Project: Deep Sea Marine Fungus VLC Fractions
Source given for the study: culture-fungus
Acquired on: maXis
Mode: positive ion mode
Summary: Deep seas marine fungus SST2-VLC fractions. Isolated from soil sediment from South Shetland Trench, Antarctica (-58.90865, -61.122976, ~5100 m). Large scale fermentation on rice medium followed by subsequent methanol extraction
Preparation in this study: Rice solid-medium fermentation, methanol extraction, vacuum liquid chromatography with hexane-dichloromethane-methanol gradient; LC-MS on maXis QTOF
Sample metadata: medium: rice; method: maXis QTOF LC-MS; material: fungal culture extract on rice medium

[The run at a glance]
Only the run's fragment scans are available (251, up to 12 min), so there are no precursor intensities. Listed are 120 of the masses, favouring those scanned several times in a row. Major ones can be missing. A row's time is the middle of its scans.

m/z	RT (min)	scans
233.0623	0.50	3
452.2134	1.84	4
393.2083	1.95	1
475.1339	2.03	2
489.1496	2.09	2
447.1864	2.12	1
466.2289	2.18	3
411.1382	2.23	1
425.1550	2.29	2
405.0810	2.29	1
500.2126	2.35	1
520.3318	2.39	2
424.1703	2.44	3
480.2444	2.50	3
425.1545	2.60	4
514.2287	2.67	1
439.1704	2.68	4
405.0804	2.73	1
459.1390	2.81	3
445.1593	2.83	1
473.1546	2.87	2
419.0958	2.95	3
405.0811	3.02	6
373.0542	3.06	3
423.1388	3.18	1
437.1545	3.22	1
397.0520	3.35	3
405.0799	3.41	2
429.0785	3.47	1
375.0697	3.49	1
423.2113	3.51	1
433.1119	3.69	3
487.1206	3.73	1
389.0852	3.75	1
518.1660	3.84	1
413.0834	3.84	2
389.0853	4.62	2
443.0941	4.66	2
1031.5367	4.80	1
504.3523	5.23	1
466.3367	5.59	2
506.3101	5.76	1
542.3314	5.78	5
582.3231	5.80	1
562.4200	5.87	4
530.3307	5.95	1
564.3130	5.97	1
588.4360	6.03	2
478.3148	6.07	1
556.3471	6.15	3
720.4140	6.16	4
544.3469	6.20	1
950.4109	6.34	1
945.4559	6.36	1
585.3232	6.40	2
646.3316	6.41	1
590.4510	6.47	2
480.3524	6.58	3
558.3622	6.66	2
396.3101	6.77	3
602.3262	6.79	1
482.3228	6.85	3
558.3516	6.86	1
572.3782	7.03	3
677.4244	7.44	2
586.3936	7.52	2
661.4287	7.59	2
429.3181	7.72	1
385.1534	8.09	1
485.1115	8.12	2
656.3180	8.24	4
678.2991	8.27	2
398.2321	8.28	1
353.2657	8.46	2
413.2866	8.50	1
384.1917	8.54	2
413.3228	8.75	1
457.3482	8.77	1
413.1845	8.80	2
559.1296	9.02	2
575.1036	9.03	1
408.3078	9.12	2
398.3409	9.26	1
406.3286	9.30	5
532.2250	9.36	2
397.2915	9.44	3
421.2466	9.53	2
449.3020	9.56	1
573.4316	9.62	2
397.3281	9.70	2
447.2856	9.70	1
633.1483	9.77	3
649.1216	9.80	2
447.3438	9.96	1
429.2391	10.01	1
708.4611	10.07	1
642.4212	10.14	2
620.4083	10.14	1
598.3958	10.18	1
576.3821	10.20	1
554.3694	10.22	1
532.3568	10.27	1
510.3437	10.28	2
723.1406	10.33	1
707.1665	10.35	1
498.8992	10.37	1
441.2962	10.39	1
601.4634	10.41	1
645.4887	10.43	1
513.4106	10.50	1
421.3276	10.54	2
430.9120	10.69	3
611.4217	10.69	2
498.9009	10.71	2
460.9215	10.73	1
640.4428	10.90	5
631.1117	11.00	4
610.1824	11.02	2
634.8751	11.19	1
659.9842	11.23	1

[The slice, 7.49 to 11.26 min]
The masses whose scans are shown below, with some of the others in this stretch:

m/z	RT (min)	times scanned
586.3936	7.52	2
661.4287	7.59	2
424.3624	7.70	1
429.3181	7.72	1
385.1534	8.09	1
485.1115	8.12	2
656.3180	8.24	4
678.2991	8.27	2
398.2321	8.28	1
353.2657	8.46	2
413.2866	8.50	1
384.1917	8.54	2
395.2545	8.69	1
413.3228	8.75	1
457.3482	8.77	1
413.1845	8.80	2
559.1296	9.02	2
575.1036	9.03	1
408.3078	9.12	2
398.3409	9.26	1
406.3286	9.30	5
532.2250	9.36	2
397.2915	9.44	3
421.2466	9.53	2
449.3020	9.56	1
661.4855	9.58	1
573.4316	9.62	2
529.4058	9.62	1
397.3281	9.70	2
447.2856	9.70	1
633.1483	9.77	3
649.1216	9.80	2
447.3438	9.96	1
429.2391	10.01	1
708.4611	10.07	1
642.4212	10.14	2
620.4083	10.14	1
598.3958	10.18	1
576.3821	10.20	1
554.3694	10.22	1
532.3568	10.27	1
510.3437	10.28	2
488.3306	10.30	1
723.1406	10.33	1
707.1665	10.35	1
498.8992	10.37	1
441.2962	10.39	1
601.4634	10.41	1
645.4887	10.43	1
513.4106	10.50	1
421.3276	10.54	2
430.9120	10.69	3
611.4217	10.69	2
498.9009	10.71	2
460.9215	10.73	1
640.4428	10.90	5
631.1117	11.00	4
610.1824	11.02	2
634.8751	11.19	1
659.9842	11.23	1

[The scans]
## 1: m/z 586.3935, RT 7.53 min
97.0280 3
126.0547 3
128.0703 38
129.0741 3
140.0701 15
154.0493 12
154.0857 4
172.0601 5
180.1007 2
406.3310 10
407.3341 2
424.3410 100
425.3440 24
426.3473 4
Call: Ion C31H56NO9+, likely [M+H]+ of C31H55NO9; structure open. Confidence 0.98. Class: Fatty Acyls.
Peaks:
  128.0703 C6H10NO2+
  140.0701 C7H10NO2+
  154.0493 C7H8NO3+
  172.0601 C7H10NO4+
  406.3310 C25H44NO3+
  424.3410 C25H46NO4+
Chance of each structure for C31H55NO9 [M+H]+:
  0.41 epicoccamide D, CC(CCCCCCCCCCCCCCCCOC1OC(CO)C(O)C(O)C1O)C(O)=C1C(=O)C(C)N(C)C1=O
  0.59 other

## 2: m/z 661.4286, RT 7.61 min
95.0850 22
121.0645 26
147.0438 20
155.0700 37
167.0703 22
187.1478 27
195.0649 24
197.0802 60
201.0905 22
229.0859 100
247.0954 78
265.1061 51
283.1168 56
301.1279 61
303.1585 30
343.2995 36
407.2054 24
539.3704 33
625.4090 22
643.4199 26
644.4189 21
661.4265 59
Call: Ion C38H61O9+, likely [M+H]+ of C38H60O9; structure open. Confidence 0.98. Class: Prenol lipids.
Peaks:
  95.0850 C7H11+
  121.0645 C8H9O+
  147.0438 C9H7O2+
  155.0700 C8H11O3+
  167.0703 C9H11O3+
  187.1478 C14H19+
  195.0649 C10H11O4+
  197.0802 C10H13O4+
  201.0905 C13H13O2+
  229.0859 C14H13O3+
  247.0954 C14H15O4+
  265.1061 C14H17O5+
  283.1168 C14H19O6+
  301.1279 C14H21O7+
  303.1585 C18H23O4+
  343.2995 C24H39O+
  407.2054 C22H31O7+
  539.3704 C34H51O5+
  625.4090 C38H57O7+
  643.4199 C38H59O8+
  661.4265 precursor

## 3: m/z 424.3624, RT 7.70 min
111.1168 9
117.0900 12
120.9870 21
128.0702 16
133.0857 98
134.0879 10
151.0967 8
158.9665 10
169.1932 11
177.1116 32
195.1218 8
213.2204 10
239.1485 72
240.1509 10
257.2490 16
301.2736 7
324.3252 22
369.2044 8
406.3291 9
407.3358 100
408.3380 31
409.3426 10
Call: The ion is C22H50NO6+. Confidence 0.98. Class: Organooxygen compounds.
Peaks:
  111.1168 C8H15+
  117.0900 C6H13O2+
  151.0967 C6H15O4+
  195.1218 C8H19O5+
  213.2204 C14H29O+
  239.1485 C10H23O6+
  324.3252 C21H42NO+
  407.3358 C22H47O6+

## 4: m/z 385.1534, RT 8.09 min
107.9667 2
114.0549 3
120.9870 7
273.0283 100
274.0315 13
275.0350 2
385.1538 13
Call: Likely 2-Ethylhexyl diphenyl phosphate, CCCCC(CC)COP(=O)(Oc1ccccc1)Oc1ccccc1 (C20H27O4P, [M+Na]+). Confidence 0.79. Class: Organic phosphoric acids and derivatives. A better scan would help confirm this.
Peaks:
  273.0283 C12H11NaO4P+
  385.1538 precursor
Chance of each structure for C20H27O4P [M+Na]+:
  0.79 2-Ethylhexyl diphenyl phosphate, CCCCC(CC)COP(=O)(Oc1ccccc1)Oc1ccccc1
  0.21 other

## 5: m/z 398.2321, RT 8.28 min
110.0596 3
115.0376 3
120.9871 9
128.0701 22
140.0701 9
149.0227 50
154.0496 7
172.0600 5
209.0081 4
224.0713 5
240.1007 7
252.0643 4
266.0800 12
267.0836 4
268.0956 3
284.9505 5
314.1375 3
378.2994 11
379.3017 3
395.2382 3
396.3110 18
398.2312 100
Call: Likely Diethylamino hydroxybenzoyl hexyl benzoate, CCCCCCOC(=O)c1ccccc1C(=O)c1ccc(N(CC)CC)cc1O or a close isomer (C24H31NO4, [M+H]+). Confidence 0.90. Class: Benzene and substituted derivatives.
Peaks:
  110.0596 C6H8NO+
  115.0376 C5H7O3+
  128.0701 C6H10NO2+
  140.0701 C7H10NO2+
  149.0227 C8H5O3+
  154.0496 C7H8NO3+
  172.0600 C7H10NO4+
  240.1007 C15H14NO2+
  268.0956 C16H14NO3+
  314.1375 C18H20NO4+
  398.2312 precursor
Chance of each structure for C24H31NO4 [M+H]+:
  0.31 Diethylamino hydroxybenzoyl hexyl benzoate, CCCCCCOC(=O)c1ccccc1C(=O)c1ccc(N(CC)CC)cc1O
  0.69 other

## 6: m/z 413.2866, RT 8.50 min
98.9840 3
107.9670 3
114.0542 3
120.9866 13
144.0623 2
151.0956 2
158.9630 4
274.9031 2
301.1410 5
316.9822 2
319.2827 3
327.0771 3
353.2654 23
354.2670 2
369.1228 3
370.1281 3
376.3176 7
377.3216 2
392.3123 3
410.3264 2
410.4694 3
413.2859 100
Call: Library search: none. Formula: undetermined. Losses from the precursor: C2H4O2 to 353.2654. By mass alone: 114.0542 C5H8NO2+.

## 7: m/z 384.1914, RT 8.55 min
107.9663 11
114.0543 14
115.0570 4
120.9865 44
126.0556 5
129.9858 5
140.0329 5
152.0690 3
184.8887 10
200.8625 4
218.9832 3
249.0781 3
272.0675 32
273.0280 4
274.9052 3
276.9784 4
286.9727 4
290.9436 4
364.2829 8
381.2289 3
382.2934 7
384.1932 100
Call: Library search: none. Formula: undetermined. By mass alone: 114.0543 C5H8NO2+.

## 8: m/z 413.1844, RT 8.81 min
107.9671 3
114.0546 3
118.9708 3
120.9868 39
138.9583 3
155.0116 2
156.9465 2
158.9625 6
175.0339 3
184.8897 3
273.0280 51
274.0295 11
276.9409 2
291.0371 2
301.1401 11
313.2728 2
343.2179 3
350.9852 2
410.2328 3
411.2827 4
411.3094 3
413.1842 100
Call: Best ion formula, uncertain: C22H31NaO4P+. A better scan would help confirm this.

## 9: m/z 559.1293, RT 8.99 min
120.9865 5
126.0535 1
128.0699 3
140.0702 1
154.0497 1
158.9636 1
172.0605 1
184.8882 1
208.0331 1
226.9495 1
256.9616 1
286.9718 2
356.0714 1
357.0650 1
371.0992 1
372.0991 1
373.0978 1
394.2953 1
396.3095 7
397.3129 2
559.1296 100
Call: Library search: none. Formula: undetermined. By mass alone: 154.0497 C7H8NO3+, 140.0702 C7H10NO2+, 128.0699 C6H10NO2+.

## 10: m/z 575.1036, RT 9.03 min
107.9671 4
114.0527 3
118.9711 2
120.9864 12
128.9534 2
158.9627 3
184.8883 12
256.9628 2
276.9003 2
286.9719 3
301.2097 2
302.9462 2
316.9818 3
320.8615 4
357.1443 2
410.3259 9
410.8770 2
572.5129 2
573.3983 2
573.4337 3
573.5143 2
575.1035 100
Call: Reads as inorganic or metal-containing ion. Confidence 0.65.

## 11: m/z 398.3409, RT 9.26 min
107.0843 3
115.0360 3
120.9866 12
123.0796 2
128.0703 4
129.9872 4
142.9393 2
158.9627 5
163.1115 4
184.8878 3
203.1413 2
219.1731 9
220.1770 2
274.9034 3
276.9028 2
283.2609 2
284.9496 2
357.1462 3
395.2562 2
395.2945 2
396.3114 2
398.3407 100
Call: Best ion formula, uncertain: C27H44NO+. A better scan would help confirm this.

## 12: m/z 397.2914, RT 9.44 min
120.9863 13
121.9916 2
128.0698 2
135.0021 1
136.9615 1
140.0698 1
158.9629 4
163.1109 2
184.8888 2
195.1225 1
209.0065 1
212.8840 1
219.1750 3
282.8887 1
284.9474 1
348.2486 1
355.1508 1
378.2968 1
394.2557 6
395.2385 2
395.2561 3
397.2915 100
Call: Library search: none. Formula: undetermined. By mass alone: 163.1109 C11H15O+, 140.0698 C7H10NO2+, 128.0698 C6H10NO2+.

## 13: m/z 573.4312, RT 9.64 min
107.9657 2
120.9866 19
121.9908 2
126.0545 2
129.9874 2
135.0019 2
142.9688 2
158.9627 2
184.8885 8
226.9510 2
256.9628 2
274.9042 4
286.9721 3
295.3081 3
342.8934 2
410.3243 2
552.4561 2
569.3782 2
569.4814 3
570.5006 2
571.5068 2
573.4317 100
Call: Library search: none. Formula: undetermined. By mass alone: 126.0545 C6H8NO2+.

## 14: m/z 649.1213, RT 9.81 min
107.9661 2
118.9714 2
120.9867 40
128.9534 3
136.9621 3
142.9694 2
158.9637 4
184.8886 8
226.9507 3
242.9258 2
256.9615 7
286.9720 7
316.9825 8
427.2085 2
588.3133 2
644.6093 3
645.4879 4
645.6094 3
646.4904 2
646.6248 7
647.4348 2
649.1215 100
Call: Reads as inorganic or metal-containing ion. Confidence 0.80.

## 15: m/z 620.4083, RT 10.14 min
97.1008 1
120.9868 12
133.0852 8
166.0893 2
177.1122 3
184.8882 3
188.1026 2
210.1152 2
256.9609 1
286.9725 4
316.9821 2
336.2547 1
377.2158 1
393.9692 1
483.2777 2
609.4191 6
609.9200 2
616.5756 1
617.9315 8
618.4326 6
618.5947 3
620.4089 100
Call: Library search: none. Formula: undetermined. By mass alone: 133.0852 C6H13O3+, 97.1008 C7H13+. Possible markers: 133.0852 (polyethylene glycol unit).

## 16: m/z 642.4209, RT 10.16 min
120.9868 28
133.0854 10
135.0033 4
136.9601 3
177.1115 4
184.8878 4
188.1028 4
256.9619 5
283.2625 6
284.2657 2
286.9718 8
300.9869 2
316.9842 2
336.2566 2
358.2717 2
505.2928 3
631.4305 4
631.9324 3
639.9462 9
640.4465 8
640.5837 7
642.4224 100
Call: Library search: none. Formula: undetermined. By mass alone: 133.0854 C6H13O3+. Possible markers: 133.0854 (polyethylene glycol unit).

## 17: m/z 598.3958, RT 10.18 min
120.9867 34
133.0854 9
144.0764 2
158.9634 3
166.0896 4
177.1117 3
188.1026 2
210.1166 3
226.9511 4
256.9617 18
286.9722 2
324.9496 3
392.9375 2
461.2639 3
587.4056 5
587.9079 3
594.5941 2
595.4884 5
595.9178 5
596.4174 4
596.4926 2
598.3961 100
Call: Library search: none. Formula: undetermined. By mass alone: 144.0764 C5H10N3O2+, 133.0854 C6H13O3+. Possible markers: 133.0854 (polyethylene glycol unit).

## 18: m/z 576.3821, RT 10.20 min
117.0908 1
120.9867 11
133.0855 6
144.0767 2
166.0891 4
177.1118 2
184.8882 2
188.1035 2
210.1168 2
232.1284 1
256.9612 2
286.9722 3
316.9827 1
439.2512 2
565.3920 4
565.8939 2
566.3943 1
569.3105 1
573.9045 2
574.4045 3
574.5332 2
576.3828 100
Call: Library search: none. Formula: undetermined. By mass alone: 144.0767 C5H10N3O2+, 133.0855 C6H13O3+, 117.0908 C6H13O2+. Possible markers: 133.0855 (polyethylene glycol unit).

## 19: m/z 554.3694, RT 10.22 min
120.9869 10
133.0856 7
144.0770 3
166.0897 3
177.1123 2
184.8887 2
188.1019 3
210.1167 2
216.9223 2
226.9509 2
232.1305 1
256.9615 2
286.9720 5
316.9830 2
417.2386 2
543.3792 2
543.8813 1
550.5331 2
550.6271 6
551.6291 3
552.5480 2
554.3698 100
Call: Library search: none. Formula: undetermined. By mass alone: 133.0856 C6H13O3+. Possible markers: 133.0856 (polyethylene glycol unit).

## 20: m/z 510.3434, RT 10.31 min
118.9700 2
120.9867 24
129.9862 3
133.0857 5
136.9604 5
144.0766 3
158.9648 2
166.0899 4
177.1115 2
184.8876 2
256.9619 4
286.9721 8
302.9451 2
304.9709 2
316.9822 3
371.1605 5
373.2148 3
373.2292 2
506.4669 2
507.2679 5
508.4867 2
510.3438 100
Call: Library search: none. Formula: undetermined. By mass alone: 144.0766 C5H10N3O2+, 133.0857 C6H13O3+. Possible markers: 133.0857 (polyethylene glycol unit).

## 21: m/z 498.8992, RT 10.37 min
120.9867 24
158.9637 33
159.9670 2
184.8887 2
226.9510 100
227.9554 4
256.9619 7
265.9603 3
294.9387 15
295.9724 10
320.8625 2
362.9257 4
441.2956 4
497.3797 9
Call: Reads as salt cluster ion. Confidence 0.80.

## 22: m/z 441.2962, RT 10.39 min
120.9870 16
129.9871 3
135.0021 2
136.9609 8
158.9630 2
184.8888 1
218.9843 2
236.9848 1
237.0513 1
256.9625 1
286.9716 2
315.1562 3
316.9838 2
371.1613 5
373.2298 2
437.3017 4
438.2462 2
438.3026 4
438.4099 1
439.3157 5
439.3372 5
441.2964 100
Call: The ion is C26H42NaO4+. A better scan would help confirm this.

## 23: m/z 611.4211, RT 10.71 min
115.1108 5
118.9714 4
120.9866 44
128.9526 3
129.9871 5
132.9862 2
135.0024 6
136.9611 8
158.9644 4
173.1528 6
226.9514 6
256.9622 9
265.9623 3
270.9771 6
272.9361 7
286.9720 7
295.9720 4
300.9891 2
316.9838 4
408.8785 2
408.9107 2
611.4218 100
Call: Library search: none. Formula: undetermined. By mass alone: 173.1528 C10H21O2+, 115.1108 C7H15O+.

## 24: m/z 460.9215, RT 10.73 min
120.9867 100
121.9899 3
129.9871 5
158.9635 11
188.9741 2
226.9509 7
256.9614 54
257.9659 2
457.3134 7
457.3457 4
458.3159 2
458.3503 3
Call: Reads as inorganic or metal-containing ion. Confidence 0.80.

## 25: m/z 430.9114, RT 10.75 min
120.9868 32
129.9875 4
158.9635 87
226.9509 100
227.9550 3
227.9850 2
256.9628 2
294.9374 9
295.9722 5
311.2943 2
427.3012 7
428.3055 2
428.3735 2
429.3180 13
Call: Reads as salt cluster ion. Confidence 0.80.

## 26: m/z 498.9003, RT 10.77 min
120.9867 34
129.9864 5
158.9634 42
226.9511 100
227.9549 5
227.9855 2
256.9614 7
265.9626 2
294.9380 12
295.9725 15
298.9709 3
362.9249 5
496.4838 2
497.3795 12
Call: Reads as salt cluster ion. Confidence 0.80.

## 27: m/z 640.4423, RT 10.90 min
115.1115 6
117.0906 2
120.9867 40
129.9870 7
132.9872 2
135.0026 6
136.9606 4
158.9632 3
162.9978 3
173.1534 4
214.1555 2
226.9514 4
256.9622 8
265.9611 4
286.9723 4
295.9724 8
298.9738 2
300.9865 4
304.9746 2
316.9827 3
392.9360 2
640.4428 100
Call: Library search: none. Formula: undetermined. By mass alone: 173.1534 C10H21O2+, 115.1115 C7H15O+.

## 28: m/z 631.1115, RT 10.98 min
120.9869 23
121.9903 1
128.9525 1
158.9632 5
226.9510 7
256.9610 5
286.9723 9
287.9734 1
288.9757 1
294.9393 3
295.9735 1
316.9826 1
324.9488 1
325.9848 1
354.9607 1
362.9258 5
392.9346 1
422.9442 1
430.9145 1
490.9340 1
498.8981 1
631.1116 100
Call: Reads as inorganic or metal-containing ion. Confidence 0.80.

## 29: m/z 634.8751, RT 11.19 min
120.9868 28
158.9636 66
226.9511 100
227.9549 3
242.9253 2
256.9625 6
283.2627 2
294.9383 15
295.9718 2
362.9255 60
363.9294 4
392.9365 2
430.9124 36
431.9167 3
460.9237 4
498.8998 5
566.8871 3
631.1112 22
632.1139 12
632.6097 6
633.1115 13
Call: Reads as salt cluster ion. Confidence 0.80.

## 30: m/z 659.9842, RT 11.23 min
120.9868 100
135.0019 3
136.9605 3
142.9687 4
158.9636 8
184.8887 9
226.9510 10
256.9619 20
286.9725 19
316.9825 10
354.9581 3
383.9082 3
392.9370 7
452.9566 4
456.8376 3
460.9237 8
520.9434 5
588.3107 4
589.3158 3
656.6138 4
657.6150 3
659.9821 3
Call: Reads as inorganic or metal-containing ion. Confidence 0.80.

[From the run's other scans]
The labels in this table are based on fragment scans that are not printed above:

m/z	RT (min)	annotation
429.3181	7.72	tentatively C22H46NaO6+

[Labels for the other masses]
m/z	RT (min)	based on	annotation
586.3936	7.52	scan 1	probably C31H55NO9 [M+H]+
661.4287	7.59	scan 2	probably C38H60O9 [M+H]+
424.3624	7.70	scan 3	C22H50NO6+
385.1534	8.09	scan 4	likely 2-Ethylhexyl diphenyl phosphate, C20H27O4P [M+Na]+, usually a lab contaminant
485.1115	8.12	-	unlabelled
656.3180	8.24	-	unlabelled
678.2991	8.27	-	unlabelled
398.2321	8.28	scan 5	likely Diethylamino hydroxybenzoyl hexyl benzoate or an isomer, C24H31NO4 [M+H]+
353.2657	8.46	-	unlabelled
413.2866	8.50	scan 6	unlabelled
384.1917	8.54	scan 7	unlabelled
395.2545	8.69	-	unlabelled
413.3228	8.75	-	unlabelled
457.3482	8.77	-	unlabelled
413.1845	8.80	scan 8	tentatively C22H31NaO4P+
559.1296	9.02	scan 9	unlabelled
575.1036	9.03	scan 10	probably an inorganic or metal-containing ion
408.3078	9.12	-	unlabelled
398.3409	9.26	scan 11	tentatively C27H44NO+
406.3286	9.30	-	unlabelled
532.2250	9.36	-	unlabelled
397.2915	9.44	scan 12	unlabelled
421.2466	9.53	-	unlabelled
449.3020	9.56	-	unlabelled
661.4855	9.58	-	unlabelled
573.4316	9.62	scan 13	unlabelled
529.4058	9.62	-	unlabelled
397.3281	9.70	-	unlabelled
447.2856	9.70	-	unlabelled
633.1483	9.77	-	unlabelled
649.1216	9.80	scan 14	probably an inorganic or metal-containing ion
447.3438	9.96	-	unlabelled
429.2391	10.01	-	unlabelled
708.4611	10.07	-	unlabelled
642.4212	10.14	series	probably a PEG-type polymer or detergent, in a series 44.026 Da apart in neutral mass
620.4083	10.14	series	probably a PEG-type polymer or detergent, in a series 44.026 Da apart in neutral mass
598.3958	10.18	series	probably a PEG-type polymer or detergent, in a series 44.026 Da apart in neutral mass
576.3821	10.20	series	probably a PEG-type polymer or detergent, in a series 44.026 Da apart in neutral mass
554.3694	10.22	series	probably a PEG-type polymer or detergent, in a series 44.026 Da apart in neutral mass
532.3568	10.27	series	probably a PEG-type polymer or detergent, in a series 44.026 Da apart in neutral mass
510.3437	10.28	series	probably a PEG-type polymer or detergent, in a series 44.026 Da apart in neutral mass
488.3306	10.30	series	probably a PEG-type polymer or detergent, in a series 44.026 Da apart in neutral mass
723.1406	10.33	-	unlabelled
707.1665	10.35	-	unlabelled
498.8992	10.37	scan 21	probably a salt cluster ion
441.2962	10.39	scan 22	probably C26H42NaO4+
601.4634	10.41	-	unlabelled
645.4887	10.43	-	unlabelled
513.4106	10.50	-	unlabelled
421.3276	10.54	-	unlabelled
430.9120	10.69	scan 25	probably a salt cluster ion
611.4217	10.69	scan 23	unlabelled
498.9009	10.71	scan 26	probably a salt cluster ion
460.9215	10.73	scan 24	probably an inorganic or metal-containing ion
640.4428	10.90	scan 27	unlabelled
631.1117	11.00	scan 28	probably an inorganic or metal-containing ion
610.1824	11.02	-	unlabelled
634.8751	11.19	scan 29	probably a salt cluster ion
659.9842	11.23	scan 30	probably an inorganic or metal-containing ion